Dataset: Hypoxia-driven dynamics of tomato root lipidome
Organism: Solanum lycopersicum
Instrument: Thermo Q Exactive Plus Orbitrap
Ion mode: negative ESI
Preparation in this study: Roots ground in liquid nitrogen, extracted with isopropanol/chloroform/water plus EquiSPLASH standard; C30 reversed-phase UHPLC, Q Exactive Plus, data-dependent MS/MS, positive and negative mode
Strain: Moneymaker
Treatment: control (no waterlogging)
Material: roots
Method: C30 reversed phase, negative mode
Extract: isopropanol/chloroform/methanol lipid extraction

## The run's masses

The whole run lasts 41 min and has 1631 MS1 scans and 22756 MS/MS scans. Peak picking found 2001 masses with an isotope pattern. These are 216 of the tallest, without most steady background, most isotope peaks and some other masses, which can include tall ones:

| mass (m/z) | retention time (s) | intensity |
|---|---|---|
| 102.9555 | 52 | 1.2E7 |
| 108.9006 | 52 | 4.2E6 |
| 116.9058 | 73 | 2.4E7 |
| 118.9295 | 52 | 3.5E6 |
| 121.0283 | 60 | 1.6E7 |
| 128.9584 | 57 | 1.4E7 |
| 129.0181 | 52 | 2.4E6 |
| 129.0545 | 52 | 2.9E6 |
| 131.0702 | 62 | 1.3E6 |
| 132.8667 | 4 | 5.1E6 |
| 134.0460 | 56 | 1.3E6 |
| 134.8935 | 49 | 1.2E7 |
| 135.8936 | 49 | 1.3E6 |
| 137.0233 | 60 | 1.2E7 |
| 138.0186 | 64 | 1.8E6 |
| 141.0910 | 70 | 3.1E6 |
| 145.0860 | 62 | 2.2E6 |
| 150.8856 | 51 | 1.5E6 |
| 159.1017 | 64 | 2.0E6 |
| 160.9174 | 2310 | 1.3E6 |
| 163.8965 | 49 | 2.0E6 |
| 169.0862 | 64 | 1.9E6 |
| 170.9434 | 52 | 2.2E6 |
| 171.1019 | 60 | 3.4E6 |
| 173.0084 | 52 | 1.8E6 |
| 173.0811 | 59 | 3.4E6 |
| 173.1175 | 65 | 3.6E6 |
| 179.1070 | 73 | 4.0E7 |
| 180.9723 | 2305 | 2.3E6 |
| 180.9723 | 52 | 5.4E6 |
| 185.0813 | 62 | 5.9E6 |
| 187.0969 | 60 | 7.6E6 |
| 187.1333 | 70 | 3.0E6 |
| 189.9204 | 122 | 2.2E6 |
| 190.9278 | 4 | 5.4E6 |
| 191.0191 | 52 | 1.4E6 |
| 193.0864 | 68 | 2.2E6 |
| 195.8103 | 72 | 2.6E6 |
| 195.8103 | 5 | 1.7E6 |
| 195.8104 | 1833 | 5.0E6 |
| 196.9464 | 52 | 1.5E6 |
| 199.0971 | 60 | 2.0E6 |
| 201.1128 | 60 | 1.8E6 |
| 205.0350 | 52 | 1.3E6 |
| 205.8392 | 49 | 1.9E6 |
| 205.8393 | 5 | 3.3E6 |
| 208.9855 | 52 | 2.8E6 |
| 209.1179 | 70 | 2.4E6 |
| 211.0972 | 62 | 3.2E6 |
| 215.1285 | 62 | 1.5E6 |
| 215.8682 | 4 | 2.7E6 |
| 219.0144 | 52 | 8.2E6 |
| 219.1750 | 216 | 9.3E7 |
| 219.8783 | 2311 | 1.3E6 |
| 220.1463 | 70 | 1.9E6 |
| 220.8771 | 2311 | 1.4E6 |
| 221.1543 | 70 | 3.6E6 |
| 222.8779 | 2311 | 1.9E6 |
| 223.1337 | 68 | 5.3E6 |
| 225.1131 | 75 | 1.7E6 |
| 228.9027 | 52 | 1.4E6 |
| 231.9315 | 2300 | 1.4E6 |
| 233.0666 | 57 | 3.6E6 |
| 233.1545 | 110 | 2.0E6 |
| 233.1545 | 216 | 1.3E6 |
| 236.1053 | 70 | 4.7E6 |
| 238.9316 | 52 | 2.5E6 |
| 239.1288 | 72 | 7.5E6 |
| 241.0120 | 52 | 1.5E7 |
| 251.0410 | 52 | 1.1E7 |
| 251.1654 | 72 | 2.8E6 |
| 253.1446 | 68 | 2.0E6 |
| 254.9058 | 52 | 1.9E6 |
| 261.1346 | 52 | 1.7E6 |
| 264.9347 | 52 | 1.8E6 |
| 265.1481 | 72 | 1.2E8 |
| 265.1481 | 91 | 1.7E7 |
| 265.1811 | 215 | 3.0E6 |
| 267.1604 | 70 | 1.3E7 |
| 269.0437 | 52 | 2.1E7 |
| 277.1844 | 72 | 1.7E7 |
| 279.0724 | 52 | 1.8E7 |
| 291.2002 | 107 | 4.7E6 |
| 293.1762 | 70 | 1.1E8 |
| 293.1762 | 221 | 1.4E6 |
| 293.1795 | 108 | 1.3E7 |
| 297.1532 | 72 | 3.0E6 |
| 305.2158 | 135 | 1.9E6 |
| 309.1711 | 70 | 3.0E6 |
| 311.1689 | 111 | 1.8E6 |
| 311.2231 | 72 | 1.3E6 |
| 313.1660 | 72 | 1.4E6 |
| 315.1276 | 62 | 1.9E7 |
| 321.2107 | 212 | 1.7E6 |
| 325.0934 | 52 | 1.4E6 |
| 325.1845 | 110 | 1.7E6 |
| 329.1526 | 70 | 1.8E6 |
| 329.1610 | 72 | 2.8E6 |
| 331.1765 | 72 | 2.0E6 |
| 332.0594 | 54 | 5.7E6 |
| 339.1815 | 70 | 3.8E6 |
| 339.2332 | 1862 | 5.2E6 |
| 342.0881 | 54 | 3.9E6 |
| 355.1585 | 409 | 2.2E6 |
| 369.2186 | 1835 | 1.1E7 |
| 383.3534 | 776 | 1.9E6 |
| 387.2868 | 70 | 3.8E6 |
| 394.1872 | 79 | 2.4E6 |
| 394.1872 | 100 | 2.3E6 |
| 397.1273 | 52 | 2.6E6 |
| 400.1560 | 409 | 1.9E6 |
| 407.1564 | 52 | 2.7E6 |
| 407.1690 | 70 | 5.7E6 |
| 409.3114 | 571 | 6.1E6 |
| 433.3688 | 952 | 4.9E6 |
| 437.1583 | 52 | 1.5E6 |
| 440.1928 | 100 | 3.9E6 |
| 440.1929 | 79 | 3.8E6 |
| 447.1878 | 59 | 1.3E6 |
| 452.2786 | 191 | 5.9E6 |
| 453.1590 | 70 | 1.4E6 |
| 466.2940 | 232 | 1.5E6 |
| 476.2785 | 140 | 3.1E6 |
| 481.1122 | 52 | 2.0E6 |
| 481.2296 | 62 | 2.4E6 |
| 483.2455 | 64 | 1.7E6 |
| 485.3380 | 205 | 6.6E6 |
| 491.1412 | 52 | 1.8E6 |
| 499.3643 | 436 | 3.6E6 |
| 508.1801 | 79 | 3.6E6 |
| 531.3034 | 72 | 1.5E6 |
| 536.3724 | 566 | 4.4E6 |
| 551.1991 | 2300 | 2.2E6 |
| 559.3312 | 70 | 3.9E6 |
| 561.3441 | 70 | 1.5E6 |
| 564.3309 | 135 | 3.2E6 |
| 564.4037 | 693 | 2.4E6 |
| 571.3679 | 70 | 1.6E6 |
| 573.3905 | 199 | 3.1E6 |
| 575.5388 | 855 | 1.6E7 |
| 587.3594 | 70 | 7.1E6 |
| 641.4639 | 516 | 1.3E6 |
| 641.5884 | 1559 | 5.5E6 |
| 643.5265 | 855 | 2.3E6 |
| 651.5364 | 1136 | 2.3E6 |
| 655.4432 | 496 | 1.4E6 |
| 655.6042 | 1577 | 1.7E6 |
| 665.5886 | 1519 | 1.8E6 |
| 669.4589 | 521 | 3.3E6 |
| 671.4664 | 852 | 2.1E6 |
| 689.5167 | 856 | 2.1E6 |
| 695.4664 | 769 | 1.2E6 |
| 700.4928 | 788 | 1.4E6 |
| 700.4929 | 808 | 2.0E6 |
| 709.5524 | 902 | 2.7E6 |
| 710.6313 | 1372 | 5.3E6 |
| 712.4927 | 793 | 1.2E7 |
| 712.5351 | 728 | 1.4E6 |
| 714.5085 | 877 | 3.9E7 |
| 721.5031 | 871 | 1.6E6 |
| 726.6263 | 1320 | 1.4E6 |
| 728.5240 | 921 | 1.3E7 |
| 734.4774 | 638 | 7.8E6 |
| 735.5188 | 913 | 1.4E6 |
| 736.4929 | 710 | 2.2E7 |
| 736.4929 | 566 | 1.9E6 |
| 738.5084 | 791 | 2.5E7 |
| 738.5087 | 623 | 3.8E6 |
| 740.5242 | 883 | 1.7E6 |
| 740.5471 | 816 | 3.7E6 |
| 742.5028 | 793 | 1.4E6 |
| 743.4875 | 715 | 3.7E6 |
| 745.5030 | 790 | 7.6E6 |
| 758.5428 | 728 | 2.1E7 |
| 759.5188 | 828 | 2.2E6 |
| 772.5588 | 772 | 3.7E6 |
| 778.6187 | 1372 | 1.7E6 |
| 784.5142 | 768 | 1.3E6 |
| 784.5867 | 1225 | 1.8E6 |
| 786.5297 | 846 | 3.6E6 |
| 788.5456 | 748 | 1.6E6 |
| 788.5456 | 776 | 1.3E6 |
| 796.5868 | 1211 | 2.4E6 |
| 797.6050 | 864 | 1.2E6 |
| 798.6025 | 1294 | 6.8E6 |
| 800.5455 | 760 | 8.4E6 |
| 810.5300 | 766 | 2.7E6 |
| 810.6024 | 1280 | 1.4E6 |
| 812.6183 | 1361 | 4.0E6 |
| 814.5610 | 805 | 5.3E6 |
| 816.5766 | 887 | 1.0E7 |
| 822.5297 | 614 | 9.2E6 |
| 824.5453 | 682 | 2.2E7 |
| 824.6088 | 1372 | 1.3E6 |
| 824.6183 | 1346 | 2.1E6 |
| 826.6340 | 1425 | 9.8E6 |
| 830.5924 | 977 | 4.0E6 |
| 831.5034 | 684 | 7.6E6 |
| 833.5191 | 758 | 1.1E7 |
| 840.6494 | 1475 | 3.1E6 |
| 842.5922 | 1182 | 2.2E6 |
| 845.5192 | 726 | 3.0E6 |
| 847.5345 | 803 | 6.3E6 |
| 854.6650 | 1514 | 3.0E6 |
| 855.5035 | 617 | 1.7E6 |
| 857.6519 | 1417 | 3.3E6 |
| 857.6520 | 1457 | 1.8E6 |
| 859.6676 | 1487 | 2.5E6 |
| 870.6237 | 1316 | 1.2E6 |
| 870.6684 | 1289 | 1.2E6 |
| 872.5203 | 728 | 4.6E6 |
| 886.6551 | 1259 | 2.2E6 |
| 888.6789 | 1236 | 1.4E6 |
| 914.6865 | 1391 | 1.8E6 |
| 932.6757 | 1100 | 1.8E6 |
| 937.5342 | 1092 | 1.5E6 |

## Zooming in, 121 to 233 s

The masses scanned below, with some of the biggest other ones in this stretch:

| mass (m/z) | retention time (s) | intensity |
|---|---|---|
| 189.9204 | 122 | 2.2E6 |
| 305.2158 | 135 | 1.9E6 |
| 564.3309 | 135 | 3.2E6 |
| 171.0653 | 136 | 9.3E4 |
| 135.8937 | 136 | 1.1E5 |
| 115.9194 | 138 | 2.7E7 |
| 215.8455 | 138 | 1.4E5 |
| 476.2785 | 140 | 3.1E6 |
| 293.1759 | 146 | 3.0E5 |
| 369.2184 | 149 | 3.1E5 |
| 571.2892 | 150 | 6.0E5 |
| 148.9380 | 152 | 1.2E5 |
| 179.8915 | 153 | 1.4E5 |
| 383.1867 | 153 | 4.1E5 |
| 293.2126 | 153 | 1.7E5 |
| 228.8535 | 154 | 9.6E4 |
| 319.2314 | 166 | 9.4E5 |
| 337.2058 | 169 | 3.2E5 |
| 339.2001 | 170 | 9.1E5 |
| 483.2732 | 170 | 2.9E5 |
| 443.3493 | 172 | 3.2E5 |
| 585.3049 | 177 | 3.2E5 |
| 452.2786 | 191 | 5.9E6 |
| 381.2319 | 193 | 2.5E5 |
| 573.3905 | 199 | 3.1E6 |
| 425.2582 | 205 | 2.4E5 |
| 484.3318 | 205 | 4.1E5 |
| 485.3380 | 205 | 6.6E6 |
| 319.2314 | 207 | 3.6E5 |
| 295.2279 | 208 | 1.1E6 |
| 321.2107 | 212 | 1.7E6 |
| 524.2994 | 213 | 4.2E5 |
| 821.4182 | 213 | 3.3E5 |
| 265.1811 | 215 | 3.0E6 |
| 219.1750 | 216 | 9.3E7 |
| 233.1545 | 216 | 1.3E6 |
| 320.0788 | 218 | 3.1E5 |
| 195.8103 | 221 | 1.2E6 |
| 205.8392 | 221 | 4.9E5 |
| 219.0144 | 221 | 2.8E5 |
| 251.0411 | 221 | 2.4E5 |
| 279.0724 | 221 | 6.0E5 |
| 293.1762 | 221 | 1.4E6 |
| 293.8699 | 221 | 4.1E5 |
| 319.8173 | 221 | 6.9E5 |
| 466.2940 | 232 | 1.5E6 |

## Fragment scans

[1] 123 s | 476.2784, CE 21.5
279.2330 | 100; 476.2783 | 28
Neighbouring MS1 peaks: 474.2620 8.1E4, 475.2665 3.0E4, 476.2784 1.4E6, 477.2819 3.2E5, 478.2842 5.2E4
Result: Likely formula C23H44NO7P ([M-H]-, ion C23H43NO7P-). (p = 1.00)

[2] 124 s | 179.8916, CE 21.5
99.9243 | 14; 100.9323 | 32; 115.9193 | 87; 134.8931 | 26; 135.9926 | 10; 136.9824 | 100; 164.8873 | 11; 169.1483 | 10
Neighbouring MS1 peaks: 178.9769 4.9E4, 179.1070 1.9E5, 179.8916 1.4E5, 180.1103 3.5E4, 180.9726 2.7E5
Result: Likely inorganic or metal-containing ion. (p = 0.80)

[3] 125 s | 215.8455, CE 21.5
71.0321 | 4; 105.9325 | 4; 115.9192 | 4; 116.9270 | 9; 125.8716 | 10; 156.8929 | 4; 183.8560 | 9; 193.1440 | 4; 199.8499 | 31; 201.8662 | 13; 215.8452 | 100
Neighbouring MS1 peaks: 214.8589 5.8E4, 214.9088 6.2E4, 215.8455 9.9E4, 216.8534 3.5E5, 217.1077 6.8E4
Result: Likely inorganic or metal-containing ion. (p = 0.80)

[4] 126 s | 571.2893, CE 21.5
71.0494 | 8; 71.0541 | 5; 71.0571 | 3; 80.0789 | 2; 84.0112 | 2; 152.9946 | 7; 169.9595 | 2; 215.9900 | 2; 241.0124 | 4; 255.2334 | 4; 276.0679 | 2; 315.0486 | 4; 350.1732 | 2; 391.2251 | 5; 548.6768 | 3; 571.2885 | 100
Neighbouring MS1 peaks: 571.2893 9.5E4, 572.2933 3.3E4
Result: Fragments: 391.2251 C19H36O6P-, 315.0486 C9H16O10P-, 255.2334 C16H31O2-, 71.0494 C4H7O-. [M-H]- of LPI 16:0, C25H49O12P (rule-based lipid annotation). Branching and the place of the chain on the backbone are not determined.

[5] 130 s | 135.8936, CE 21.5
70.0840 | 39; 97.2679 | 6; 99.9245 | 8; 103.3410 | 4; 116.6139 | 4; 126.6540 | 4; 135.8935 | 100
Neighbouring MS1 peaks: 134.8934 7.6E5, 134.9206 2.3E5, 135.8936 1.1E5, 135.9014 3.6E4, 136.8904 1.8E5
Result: Likely inorganic or metal-containing ion. A better scan would help confirm this. (p = 0.78)

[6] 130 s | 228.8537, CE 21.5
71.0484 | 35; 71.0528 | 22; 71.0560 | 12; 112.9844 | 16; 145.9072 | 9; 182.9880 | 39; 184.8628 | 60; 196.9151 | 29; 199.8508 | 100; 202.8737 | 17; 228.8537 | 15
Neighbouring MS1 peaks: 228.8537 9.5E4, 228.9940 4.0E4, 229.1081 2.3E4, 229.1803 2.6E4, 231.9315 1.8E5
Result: Likely inorganic or metal-containing ion. (p = 0.80)

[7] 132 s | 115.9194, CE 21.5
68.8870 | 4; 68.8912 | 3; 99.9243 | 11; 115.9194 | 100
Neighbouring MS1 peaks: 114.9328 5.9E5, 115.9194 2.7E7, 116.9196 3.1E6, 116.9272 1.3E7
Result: Likely inorganic or metal-containing ion. (p = 0.80)

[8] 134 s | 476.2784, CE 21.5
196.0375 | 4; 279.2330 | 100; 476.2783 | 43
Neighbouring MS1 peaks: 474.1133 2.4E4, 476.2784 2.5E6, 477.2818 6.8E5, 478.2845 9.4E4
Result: Likely formula C23H44NO7P ([M-H]-, ion C23H43NO7P-). (p = 1.00)

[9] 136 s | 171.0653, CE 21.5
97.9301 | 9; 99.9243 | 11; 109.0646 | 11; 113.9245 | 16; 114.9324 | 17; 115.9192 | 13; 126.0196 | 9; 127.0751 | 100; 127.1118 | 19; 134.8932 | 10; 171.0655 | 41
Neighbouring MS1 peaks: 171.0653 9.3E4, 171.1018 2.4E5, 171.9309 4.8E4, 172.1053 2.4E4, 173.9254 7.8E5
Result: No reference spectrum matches. No confident formula. Neutral losses: CO2 to 127.0751. The spectrum may be mixed.

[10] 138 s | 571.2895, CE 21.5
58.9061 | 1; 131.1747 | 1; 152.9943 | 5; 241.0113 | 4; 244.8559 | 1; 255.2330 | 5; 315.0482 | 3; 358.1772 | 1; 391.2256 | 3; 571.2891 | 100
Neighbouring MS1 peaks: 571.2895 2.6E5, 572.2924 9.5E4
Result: Fragment formulas: 391.2256 C19H36O6P-, 255.2330 C16H31O2-, 241.0113 C6H10O8P-. LPI 16:0, C25H49O12P, [M-H]-; lysophosphatidylinositol by its class-specific fragments.

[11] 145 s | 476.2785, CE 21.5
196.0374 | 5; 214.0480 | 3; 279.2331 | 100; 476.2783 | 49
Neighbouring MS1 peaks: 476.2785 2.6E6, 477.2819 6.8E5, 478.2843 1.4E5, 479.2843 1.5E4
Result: Assigned ions: 279.2331 C18H31O2-, 196.0374 C5H11NO5P-. Likely formula C23H44NO7P ([M-H]-, ion C23H43NO7P-). (p = 1.00)

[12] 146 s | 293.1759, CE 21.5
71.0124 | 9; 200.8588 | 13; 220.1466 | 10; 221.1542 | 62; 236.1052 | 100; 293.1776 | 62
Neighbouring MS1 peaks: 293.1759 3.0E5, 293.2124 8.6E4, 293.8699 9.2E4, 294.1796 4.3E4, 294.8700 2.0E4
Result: The ion is C17H25O4-. (p = 1.00)

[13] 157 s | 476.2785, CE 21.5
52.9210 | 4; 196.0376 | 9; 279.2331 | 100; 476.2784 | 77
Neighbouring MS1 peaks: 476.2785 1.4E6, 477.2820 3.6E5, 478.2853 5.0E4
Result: Likely formula C23H44NO7P ([M-H]-, ion C23H43NO7P-). (p = 1.00) Class: Glycerophospholipids.

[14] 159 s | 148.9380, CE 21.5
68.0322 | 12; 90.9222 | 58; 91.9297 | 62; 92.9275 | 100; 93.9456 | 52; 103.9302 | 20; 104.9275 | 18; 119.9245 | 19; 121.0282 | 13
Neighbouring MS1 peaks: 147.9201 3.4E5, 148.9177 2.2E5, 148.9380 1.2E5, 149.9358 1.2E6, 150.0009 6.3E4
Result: Likely inorganic or metal-containing ion. (p = 0.80) The spectrum may be mixed.

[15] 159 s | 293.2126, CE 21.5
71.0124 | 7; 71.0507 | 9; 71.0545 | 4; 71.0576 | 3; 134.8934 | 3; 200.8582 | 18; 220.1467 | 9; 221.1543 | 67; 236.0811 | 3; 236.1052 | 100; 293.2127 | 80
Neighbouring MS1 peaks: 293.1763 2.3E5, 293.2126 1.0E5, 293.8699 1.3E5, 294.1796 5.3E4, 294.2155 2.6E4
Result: Tentative composition C18H29O3-. This spectrum alone may not be enough to confirm it. The spectrum may be mixed.

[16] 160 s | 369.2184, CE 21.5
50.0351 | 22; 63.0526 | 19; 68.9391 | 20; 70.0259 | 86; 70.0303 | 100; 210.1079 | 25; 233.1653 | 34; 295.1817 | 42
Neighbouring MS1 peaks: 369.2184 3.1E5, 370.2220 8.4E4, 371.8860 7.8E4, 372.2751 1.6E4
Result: Tentative composition C22H29N2O3-. A better scan would help confirm this. (p = 0.69)

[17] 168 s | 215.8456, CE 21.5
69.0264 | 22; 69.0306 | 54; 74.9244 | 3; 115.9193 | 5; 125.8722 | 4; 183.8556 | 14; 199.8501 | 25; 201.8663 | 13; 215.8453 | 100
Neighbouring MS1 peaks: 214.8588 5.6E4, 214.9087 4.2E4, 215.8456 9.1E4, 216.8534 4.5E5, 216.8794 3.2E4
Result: Likely inorganic or metal-containing ion. (p = 0.65)

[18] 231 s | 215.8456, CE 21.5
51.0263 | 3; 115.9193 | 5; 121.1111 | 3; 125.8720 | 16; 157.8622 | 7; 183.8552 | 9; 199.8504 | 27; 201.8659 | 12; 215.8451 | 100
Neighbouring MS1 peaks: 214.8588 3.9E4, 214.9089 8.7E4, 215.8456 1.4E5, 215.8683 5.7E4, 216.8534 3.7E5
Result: Likely inorganic or metal-containing ion. (p = 0.80)

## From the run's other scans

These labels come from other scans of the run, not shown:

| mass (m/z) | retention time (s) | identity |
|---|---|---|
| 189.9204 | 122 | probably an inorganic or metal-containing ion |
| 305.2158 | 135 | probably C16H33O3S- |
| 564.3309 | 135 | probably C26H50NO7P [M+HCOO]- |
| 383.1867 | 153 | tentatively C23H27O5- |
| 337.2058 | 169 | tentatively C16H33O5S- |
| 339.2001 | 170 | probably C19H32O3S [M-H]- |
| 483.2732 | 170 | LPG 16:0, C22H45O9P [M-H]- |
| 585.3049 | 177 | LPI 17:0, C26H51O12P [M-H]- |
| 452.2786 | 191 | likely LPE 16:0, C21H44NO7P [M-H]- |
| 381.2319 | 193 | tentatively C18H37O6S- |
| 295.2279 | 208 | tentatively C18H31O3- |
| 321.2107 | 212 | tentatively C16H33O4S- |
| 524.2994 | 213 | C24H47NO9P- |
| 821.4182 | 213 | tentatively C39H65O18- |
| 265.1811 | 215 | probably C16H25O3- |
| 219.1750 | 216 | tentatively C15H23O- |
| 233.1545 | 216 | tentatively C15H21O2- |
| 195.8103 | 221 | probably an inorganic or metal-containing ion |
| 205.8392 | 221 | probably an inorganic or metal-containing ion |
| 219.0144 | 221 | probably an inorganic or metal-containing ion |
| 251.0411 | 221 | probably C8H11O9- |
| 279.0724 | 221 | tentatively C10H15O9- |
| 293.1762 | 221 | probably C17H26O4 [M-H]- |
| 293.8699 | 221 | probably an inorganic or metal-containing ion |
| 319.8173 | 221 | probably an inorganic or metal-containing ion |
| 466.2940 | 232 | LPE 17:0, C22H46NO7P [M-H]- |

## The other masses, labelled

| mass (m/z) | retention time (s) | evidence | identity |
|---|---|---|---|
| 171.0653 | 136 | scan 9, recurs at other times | unassigned (perhaps background, or a peak's tail) |
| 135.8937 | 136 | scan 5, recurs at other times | probably an inorganic or metal-containing ion (perhaps background, or a peak's tail) |
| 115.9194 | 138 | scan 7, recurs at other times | probably an inorganic or metal-containing ion (perhaps background, or a peak's tail) |
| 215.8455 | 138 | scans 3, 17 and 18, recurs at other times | probably an inorganic or metal-containing ion (perhaps background, or a peak's tail) |
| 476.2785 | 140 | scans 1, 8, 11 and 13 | probably C23H44NO7P [M-H]- |
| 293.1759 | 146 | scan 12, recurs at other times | C17H25O4- (perhaps background, or a peak's tail) |
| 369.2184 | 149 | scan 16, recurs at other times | tentatively C22H29N2O3- (perhaps background, or a peak's tail) |
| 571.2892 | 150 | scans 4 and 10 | LPI 16:0, C25H49O12P [M-H]- |
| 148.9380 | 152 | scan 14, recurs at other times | probably an inorganic or metal-containing ion (perhaps background, or a peak's tail) |
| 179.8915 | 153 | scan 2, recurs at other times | probably an inorganic or metal-containing ion (perhaps background, or a peak's tail) |
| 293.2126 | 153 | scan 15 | tentatively C18H29O3- (the spectrum may be mixed) |
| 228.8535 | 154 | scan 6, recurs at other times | probably an inorganic or metal-containing ion (perhaps background, or a peak's tail) |
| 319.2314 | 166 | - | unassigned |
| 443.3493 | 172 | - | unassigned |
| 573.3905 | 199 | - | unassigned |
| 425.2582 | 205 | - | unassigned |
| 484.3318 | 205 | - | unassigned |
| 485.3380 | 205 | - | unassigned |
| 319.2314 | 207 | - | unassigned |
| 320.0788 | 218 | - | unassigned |